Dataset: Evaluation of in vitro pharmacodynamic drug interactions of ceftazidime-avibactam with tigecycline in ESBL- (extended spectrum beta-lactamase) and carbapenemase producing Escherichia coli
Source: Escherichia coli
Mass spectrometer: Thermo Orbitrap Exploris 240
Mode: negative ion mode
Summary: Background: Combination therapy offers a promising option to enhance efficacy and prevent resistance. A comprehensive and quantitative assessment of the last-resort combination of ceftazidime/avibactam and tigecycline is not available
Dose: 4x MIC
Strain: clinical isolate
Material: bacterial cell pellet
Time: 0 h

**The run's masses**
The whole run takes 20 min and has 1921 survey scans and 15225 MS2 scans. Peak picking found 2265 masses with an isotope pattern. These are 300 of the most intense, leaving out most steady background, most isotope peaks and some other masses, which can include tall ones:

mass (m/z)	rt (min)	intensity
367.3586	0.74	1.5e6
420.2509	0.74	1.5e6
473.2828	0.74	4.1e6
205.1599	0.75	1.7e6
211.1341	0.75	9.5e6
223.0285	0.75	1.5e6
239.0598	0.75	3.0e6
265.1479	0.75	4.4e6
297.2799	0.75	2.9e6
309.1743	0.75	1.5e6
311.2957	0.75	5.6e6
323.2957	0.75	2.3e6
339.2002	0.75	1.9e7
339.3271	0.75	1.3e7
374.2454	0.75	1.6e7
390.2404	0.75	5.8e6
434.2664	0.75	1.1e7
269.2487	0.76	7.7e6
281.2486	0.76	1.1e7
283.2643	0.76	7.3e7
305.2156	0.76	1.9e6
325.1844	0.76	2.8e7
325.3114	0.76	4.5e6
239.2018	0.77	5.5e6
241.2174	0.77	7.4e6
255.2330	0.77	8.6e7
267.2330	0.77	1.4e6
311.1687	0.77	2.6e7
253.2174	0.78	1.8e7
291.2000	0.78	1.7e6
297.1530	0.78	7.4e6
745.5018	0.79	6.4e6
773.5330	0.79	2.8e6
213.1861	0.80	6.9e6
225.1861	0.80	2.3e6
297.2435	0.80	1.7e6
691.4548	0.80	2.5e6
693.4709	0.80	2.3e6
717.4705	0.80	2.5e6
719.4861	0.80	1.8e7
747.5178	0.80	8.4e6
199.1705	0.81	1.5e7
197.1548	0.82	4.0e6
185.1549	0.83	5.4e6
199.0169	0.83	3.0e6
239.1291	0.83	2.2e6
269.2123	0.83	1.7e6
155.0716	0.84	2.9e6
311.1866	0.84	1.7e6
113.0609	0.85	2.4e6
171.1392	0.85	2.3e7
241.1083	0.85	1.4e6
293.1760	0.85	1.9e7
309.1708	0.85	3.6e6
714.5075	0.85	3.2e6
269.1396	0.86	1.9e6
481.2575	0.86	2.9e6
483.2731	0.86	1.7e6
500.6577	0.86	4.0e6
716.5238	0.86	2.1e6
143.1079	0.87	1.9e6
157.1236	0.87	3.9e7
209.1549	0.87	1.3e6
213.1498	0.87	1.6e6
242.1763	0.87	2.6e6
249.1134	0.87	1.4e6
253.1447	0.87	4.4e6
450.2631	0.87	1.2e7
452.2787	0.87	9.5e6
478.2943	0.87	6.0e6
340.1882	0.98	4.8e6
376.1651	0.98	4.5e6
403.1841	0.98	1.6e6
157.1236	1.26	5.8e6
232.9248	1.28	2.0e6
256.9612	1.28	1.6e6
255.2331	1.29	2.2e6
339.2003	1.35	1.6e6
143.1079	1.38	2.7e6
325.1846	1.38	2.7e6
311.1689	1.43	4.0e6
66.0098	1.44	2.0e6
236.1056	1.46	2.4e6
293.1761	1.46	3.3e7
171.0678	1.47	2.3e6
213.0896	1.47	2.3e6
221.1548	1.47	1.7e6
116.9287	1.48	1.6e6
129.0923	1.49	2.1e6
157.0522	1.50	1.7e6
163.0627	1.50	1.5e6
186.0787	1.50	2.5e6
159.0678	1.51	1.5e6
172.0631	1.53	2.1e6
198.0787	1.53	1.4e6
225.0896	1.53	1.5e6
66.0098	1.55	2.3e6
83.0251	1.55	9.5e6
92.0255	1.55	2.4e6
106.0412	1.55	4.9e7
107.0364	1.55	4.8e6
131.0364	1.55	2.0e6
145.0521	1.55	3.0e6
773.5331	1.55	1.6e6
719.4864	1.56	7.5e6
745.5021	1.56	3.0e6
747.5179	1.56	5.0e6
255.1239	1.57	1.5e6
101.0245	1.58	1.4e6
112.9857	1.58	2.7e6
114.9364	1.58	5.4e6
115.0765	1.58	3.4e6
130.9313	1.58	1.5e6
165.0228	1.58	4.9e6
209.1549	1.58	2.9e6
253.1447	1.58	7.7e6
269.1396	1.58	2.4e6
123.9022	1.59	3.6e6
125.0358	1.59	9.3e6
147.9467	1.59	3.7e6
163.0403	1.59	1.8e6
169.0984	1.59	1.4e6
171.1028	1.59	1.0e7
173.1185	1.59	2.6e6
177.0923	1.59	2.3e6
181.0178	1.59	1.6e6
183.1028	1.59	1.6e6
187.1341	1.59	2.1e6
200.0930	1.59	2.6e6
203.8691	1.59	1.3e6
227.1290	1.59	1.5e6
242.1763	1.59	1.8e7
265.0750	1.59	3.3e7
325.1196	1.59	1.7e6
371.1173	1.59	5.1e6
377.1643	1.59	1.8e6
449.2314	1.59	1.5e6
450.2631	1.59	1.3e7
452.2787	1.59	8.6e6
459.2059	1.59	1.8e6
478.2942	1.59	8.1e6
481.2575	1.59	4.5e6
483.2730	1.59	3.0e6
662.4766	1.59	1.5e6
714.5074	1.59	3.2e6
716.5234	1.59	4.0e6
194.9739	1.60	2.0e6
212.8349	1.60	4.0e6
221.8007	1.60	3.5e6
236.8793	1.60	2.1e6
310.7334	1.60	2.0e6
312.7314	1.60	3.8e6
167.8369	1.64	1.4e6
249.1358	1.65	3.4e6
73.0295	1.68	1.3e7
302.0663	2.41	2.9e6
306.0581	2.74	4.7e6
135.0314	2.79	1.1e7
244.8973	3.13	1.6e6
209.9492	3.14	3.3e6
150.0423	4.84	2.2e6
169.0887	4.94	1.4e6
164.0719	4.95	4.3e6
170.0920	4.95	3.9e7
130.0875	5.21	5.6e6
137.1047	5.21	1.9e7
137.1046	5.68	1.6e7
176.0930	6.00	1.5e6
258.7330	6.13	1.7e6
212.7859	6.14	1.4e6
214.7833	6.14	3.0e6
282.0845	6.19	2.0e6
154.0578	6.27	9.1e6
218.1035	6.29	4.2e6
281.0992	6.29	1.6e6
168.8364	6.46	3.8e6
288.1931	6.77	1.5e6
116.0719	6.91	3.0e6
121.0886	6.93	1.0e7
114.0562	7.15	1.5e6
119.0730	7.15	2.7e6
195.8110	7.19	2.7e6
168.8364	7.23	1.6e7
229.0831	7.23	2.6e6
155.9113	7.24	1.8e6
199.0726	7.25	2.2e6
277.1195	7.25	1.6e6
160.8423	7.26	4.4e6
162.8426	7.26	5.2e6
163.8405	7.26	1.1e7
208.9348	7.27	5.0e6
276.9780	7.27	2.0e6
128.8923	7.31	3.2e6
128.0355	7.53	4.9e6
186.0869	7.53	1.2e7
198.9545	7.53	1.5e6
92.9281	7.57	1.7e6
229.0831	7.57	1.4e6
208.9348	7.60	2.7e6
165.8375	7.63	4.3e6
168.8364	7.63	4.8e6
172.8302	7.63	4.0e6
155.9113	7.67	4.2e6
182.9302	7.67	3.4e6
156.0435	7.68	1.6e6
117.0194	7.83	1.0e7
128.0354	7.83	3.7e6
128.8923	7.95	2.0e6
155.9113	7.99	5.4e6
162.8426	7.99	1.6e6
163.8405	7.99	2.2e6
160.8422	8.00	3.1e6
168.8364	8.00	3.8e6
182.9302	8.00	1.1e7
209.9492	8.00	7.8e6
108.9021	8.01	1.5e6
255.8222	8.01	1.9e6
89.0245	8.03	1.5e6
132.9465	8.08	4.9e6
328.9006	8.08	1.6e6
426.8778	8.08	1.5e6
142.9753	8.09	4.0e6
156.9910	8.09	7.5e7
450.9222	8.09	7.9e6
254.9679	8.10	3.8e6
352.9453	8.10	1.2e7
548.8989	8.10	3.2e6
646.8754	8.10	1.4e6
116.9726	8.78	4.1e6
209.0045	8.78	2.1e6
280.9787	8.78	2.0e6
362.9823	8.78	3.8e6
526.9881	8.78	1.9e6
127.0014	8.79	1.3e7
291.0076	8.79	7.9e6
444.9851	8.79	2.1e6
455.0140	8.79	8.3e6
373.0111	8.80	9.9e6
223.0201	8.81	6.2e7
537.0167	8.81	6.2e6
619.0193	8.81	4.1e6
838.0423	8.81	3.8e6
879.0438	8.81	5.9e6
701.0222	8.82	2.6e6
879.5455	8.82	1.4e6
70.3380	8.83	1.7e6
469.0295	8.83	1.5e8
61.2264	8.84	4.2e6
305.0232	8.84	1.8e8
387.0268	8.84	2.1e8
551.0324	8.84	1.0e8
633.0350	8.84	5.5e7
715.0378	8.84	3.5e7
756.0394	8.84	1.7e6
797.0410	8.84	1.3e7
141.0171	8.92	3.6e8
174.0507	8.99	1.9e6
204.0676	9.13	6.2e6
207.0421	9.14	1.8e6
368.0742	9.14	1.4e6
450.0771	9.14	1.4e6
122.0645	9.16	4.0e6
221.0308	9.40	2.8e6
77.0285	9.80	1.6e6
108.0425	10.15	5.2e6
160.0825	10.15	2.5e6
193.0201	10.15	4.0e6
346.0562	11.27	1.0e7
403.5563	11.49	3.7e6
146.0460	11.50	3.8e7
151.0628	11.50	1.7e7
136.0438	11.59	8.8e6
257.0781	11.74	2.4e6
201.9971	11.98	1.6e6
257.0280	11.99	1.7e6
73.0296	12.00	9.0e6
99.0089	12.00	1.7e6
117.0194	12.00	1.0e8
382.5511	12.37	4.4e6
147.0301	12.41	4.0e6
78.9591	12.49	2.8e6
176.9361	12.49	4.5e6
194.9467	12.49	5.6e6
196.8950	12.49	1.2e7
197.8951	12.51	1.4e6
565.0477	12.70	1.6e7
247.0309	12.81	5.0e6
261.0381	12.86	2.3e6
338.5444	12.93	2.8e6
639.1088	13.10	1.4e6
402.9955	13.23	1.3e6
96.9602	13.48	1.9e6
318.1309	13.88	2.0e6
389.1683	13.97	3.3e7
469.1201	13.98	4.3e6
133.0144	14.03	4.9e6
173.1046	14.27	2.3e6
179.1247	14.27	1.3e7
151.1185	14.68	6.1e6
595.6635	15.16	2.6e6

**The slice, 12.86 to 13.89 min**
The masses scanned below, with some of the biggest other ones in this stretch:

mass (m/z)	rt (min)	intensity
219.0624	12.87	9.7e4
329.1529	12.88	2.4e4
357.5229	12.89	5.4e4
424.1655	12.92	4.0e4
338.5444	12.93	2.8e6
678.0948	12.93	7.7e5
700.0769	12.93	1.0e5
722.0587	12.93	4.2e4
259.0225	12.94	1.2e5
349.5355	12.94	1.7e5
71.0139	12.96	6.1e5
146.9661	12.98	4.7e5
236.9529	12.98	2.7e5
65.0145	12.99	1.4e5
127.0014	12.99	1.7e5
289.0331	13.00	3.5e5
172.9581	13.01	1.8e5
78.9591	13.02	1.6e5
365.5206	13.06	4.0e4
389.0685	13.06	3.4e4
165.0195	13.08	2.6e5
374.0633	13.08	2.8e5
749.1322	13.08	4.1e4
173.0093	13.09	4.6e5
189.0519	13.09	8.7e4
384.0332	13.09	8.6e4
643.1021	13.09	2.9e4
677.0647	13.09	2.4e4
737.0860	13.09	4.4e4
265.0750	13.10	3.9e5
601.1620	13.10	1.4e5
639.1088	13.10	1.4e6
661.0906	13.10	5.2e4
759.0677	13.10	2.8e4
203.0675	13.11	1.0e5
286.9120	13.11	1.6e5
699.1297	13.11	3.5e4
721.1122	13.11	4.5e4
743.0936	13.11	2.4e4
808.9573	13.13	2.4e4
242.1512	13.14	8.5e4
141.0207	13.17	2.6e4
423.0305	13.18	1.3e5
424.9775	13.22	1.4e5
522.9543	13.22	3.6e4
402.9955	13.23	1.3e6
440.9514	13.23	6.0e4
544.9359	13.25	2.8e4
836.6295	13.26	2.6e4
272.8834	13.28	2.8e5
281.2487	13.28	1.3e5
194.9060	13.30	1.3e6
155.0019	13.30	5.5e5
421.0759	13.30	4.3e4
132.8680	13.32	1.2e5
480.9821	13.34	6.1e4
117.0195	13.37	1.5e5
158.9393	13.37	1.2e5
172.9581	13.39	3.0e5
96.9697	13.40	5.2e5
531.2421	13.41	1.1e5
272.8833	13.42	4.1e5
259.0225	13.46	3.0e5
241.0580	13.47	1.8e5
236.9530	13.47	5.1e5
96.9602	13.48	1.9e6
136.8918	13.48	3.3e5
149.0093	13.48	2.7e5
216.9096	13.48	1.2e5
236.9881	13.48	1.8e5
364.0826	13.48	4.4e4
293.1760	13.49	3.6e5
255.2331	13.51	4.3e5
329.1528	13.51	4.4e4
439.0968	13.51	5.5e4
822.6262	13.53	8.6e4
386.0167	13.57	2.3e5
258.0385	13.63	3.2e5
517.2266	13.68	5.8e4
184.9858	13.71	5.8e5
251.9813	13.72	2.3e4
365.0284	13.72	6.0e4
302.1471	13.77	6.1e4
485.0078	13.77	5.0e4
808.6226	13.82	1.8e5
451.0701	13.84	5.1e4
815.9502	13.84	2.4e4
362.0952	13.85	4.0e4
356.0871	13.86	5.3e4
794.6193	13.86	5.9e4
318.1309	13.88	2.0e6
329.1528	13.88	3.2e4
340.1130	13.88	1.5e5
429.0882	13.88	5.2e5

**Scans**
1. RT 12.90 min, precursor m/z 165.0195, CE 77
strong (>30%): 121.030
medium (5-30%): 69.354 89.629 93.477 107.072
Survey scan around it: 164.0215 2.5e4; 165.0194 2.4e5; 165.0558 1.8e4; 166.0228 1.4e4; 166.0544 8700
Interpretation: Ion C8H5O4-, likely [M-H]- of C8H6O4; structure open. This scan alone may not settle the call.
Assigned peaks: m/z 121.030 C7H5O2-

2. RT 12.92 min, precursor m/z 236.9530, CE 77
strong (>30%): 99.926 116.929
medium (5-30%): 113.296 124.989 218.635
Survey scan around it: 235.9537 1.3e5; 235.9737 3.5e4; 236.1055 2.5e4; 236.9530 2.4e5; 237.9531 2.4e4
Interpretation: Reads as inorganic or metal-containing ion. This scan alone may not settle the call.

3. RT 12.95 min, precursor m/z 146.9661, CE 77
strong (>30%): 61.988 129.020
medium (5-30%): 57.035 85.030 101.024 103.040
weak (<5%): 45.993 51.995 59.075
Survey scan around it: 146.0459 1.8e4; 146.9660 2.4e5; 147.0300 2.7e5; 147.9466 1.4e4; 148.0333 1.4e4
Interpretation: Unassigned. The spectrum may be mixed.

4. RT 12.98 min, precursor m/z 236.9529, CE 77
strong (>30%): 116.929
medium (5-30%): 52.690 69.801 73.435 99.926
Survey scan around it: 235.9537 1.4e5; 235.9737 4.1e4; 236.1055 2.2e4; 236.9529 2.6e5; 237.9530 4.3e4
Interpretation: Reads as inorganic or metal-containing ion. This scan alone may not settle the call.

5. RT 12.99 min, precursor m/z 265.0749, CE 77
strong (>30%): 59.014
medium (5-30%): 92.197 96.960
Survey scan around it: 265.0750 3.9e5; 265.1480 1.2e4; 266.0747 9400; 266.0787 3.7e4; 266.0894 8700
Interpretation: Ion formula probably C10H17O6S-. This scan alone may not settle the call.
Assigned peaks: m/z 96.960 HO4S- | m/z 59.014 C2H3O2-

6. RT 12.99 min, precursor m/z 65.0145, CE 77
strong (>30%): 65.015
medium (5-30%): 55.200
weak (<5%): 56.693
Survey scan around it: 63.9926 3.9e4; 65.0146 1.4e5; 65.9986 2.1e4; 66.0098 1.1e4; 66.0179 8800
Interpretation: The ion is C3HN2-. This scan alone may not settle the call.

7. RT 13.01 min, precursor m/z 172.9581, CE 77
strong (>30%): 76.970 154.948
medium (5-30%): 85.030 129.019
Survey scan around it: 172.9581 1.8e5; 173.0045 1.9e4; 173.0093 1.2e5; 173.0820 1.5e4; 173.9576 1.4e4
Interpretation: Reads as inorganic or metal-containing ion.

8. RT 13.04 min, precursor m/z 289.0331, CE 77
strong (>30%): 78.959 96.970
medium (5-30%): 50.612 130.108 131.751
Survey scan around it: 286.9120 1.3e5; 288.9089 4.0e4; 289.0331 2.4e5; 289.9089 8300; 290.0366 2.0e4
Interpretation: Ion C7H14O10P-, likely [M-H]- of C7H15O10P; structure open.
Ranked candidates for C7H15O10P [M-H]-: glycero-manno-heptose 7-phosphate, O=P(O)(O)OCC(O)C1OC(O)C(O)C(O)C1O, p=34% | glycero-manno-heptose 1-phosphate, O=P(O)(O)OC1OC(C(O)CO)C(O)C(O)C1O, p=4% | Sedoheptulose 7-phosphate, O=C(CO)C(O)C(O)C(O)C(O)COP(=O)(O)O, p=3% | not listed, p=59%
Assigned peaks: m/z 96.970 H2O4P- | m/z 78.959 O3P-

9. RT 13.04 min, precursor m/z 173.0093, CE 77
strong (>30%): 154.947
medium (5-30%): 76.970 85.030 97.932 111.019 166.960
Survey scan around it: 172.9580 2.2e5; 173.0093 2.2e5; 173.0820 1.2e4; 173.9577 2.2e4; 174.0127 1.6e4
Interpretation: The ion is C6H5O6-. This scan alone may not settle the call. Much of the strong signal is not assigned to this ion. The spectrum may be mixed.

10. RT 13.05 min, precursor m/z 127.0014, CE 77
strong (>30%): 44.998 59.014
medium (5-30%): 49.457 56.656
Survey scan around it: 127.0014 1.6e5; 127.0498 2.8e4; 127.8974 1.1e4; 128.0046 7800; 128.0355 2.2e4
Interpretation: Probably not a sample metabolite as such: salt cluster ion, C3H4O4Na-.

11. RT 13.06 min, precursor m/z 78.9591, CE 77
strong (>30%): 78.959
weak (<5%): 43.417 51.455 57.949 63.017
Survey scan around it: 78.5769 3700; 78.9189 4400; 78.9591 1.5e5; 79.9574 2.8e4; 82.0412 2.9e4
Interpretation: Ion formula probably CClO2-. This scan alone may not settle the call.

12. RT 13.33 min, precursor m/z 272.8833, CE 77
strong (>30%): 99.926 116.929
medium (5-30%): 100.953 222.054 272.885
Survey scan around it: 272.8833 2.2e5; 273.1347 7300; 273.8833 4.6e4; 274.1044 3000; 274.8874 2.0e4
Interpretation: Reads as inorganic or metal-containing ion. This scan alone may not settle the call.

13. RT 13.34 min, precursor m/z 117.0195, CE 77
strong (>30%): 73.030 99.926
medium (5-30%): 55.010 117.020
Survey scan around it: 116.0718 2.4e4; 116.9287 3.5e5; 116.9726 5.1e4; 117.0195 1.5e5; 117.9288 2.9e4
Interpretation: The ion is C4H5O4-. The spectrum may be mixed.

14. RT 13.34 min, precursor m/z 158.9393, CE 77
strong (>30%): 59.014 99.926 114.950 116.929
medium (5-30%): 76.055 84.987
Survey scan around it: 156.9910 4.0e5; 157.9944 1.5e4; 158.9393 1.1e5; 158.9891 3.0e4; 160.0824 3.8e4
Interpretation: Reads as inorganic or metal-containing ion.

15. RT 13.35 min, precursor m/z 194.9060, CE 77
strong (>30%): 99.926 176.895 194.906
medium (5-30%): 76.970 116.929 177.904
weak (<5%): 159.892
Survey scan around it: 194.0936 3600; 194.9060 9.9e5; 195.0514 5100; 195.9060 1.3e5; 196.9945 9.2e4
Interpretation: Reads as inorganic or metal-containing ion.

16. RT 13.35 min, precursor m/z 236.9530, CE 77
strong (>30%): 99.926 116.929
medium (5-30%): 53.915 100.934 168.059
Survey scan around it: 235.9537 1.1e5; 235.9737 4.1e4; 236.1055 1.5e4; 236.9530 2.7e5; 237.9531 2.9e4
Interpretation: Reads as inorganic or metal-containing ion. This scan alone may not settle the call.

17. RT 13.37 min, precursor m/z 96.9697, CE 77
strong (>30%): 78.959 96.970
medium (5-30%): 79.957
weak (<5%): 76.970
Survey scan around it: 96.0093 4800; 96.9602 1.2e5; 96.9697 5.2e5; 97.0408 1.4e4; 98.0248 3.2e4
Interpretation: Ion formula probably CH2ClO3-. This scan alone may not settle the call.
Ranked candidates for CH3ClO3 [M-H]-: chloromethanetriol, OC(O)(O)Cl, p=21% | not listed, p=79%
Assigned peaks: m/z 96.970 CH2ClO3- precursor | m/z 78.959 CClO2-

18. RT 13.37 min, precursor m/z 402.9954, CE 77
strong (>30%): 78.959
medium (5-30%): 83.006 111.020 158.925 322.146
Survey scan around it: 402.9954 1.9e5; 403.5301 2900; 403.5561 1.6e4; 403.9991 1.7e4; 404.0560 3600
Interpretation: Likely Uridine 5'-diphosphate, O=c1ccn(C2OC(COP(=O)(O)OP(=O)(O)O)C(O)C2O)c(=O)[nH]1 (C9H14N2O12P2, [M-H]-).
Ranked candidates for C9H14N2O12P2 [M-H]-: Uridine 5'-diphosphate, O=c1ccn(C2OC(COP(=O)(O)OP(=O)(O)O)C(O)C2O)c(=O)[nH]1, p=71% | not listed, p=29%
Assigned peaks: m/z 111.020 C4H3N2O2- (piece *n1ccc(=O)[nH]c1=O) | m/z 78.959 O3P- metaphosphate

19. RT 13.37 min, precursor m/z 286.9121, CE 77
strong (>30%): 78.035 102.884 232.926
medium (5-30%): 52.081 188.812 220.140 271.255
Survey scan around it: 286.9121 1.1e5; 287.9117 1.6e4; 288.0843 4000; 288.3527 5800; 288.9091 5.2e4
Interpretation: Reads as inorganic or metal-containing ion. This scan alone may not settle the call.

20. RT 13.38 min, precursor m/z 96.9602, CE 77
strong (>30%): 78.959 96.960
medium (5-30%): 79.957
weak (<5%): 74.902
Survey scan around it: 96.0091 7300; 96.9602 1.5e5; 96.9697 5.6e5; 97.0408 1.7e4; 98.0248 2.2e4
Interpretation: Reads as inorganic or metal-containing ion. The spectrum may be mixed.

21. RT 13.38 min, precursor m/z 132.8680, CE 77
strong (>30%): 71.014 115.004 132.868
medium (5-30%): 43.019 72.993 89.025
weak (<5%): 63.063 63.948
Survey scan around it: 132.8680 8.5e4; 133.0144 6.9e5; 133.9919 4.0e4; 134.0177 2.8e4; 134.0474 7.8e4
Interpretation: No annotation. The spectrum may be mixed.

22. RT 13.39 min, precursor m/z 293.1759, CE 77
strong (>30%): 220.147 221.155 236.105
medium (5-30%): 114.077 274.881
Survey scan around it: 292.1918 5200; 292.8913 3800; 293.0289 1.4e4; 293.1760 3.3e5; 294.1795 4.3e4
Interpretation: Formula candidates: C17H25O4-, score 0.88.

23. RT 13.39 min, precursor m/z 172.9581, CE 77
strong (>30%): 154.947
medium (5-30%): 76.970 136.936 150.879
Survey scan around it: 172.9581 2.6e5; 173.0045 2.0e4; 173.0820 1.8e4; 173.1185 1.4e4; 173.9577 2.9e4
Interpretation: Ion formula probably C2H5O5S2-. This scan alone may not settle the call.
Assigned peaks: m/z 154.947 C2H3O4S2- | m/z 76.970 CHO2S-

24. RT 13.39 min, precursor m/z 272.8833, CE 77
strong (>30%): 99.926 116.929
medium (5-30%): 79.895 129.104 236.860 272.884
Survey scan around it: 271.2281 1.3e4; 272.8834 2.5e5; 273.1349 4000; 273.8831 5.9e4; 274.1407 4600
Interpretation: Reads as inorganic or metal-containing ion. This scan alone may not settle the call.

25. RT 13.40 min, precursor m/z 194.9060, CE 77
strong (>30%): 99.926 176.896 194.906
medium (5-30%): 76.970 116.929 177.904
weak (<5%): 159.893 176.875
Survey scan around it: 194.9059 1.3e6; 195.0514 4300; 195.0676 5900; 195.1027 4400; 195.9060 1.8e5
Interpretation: Reads as inorganic or metal-containing ion.

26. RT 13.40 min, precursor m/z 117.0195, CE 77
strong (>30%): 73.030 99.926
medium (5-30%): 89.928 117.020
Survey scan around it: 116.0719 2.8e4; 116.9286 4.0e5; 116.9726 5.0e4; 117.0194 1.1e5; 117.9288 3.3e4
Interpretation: The ion is C4H5O4-. The spectrum may be mixed.

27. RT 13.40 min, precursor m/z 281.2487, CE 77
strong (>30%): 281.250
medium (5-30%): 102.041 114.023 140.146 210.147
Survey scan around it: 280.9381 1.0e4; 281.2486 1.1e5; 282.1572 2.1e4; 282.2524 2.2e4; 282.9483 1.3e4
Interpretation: Ion formula probably C18H33O2-. Much of the strong signal is not assigned to this ion.

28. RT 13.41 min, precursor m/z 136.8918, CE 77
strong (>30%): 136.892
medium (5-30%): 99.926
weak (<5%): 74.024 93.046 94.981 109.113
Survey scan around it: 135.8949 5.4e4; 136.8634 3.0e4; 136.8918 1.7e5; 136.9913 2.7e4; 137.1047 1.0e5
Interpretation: Reads as inorganic or metal-containing ion. This scan alone may not settle the call. The spectrum may be mixed.

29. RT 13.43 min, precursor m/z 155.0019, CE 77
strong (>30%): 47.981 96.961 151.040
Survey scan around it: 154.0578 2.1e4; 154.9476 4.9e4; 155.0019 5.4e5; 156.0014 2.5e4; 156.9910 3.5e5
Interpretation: The ion is C3H7O5S-. This scan alone may not settle the call.

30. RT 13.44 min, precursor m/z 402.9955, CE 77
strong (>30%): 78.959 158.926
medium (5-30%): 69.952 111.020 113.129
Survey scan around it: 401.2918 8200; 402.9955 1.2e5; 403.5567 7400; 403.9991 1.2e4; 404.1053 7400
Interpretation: Likely Uridine 5'-diphosphate, O=c1ccn(C2OC(COP(=O)(O)OP(=O)(O)O)C(O)C2O)c(=O)[nH]1 (C9H14N2O12P2, [M-H]-).
Ranked candidates for C9H14N2O12P2 [M-H]-: Uridine 5'-diphosphate, O=c1ccn(C2OC(COP(=O)(O)OP(=O)(O)O)C(O)C2O)c(=O)[nH]1, p=71% | not listed, p=29%
Assigned peaks: m/z 111.020 C4H3N2O2- (piece *n1ccc(=O)[nH]c1=O) | m/z 78.959 O3P- metaphosphate

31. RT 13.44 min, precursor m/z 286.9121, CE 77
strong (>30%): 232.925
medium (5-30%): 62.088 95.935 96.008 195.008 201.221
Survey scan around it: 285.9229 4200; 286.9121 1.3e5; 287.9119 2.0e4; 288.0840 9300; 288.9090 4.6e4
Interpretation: Reads as inorganic or metal-containing ion. This scan alone may not settle the call.

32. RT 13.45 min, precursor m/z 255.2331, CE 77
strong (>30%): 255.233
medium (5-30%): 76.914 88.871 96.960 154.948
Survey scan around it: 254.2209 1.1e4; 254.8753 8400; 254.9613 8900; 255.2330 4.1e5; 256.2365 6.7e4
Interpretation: Ion formula probably C16H31O2-.

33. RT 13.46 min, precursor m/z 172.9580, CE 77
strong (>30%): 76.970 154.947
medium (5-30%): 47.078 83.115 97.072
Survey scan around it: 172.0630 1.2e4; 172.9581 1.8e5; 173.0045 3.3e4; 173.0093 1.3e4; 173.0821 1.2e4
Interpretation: Reads as inorganic or metal-containing ion.

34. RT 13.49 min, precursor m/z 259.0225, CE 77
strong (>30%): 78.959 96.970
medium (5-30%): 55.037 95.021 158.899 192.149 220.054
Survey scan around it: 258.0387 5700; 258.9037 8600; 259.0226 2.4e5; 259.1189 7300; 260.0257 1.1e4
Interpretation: Ion C6H12O9P-, likely [M-H]- of C6H13O9P; structure open.
Assigned peaks: m/z 96.970 H2O4P- | m/z 78.959 O3P-

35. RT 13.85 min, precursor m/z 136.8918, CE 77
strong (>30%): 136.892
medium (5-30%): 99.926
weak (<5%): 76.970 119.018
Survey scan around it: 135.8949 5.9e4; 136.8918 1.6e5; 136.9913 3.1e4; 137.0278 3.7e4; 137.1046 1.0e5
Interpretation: Reads as inorganic or metal-containing ion. This scan alone may not settle the call. The spectrum may be mixed.

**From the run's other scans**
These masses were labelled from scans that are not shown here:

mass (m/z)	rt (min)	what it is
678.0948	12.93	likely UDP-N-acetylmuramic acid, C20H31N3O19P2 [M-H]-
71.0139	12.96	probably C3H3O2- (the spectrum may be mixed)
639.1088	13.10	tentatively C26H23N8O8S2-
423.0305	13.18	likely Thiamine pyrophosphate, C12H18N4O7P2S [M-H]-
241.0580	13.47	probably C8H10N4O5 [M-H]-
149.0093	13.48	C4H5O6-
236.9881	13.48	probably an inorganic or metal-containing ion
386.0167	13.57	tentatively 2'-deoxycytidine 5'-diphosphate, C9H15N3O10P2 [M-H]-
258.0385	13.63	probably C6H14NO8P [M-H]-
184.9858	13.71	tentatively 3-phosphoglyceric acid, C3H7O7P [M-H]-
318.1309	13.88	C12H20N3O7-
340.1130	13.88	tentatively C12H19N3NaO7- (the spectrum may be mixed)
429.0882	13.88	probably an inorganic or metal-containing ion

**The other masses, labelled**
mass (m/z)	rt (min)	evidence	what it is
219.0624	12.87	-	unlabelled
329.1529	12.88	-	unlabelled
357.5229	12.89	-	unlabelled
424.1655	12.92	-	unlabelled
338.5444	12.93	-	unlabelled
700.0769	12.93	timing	probably [M+Na-2H]- of the molecule that gives 678.0948 (likely UDP-N-acetylmuramic acid)
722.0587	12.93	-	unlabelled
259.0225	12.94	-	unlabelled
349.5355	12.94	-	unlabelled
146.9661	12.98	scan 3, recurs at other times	unlabelled (perhaps background, or a peak's tail)
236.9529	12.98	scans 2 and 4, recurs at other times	probably an inorganic or metal-containing ion (perhaps background, or a peak's tail)
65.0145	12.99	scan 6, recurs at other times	probably C3HN2- (perhaps background, or a peak's tail)
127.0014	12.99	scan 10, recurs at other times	probably a salt cluster ion (perhaps background, or a peak's tail)
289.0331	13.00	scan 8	probably C7H15O10P [M-H]-
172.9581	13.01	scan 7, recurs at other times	probably an inorganic or metal-containing ion (perhaps background, or a peak's tail)
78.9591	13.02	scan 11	tentatively CClO2-
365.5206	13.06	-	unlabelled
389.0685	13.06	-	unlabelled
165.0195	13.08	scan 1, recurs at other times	probably C8H6O4 [M-H]- (perhaps background, or a peak's tail)
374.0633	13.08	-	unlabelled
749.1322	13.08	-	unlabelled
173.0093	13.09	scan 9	probably C6H5O6- (the spectrum may be mixed)
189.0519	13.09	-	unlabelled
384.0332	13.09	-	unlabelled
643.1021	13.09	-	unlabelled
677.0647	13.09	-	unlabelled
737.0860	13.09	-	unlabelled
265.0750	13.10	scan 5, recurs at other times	tentatively C10H17O6S- (perhaps background, or a peak's tail)
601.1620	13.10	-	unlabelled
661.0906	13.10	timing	probably [M+Na-2H]- of the molecule that gives 639.1088 (tentatively C26H24N8O8S2)
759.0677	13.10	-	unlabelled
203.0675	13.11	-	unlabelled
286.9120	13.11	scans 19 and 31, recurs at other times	probably an inorganic or metal-containing ion (perhaps background, or a peak's tail)
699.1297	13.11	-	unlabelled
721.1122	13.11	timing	probably [M-H+CH3COONa]- of the molecule that gives 639.1088 (tentatively C26H24N8O8S2)
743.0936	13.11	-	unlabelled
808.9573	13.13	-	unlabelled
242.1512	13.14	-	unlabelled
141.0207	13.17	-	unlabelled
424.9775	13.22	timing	probably [M+Na-2H]- of the molecule that gives 402.9955 (likely Uridine 5'-diphosphate)
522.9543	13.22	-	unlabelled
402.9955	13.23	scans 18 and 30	likely Uridine 5'-diphosphate, C9H14N2O12P2 [M-H]-
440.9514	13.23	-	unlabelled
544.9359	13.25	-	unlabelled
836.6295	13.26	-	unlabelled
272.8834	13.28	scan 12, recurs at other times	probably an inorganic or metal-containing ion (perhaps background, or a peak's tail)
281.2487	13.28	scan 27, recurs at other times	tentatively C18H33O2- (the spectrum may be mixed) (perhaps background, or a peak's tail)
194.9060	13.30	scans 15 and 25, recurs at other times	probably an inorganic or metal-containing ion (perhaps background, or a peak's tail)
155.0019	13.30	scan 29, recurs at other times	probably C3H7O5S- (perhaps background, or a peak's tail)
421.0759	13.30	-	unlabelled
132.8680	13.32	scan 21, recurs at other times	unlabelled (perhaps background, or a peak's tail)
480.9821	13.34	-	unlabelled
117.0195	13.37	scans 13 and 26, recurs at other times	probably C4H5O4- (the spectrum may be mixed) (perhaps background, or a peak's tail)
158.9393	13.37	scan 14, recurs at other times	probably an inorganic or metal-containing ion (perhaps background, or a peak's tail)
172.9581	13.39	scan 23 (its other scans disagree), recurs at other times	tentatively C2H5O5S2- (perhaps background, or a peak's tail)
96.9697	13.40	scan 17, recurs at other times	tentatively CH2ClO3- (perhaps background, or a peak's tail)
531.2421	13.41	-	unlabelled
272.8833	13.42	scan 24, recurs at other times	probably an inorganic or metal-containing ion (perhaps background, or a peak's tail)
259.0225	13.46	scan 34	probably C6H13O9P [M-H]-
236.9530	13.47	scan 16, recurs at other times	probably an inorganic or metal-containing ion (perhaps background, or a peak's tail)
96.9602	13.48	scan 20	probably an inorganic or metal-containing ion
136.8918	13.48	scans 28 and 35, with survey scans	probably an isotope peak of 134.8948
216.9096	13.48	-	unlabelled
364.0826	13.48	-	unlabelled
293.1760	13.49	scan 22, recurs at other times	unlabelled (perhaps background, or a peak's tail)
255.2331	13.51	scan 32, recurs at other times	tentatively C16H31O2- (perhaps background, or a peak's tail)
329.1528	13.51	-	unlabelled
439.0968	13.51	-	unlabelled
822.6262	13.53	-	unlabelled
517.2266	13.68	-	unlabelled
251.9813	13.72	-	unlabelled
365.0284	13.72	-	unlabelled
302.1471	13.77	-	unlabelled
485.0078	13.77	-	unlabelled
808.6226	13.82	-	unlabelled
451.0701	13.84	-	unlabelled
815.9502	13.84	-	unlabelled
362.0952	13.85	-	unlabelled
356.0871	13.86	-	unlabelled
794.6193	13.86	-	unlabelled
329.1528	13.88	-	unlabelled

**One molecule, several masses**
- At 12.93 min, 2 masses probably come from one molecule, likely UDP-N-acetylmuramic acid (C20H31N3O19P2): 678.0948 [M-H]- and 700.0769 [M+Na-2H]-.
- At 13.10 min, 3 masses probably come from one molecule, C26H24N8O8S2: 639.1088 [M-H]-, 661.0906 [M+Na-2H]- and 721.1122 [M-H+CH3COONa]-.
- At 13.23 min, 2 masses probably come from one molecule, likely Uridine 5'-diphosphate (C9H14N2O12P2): 402.9955 [M-H]- and 424.9775 [M+Na-2H]-.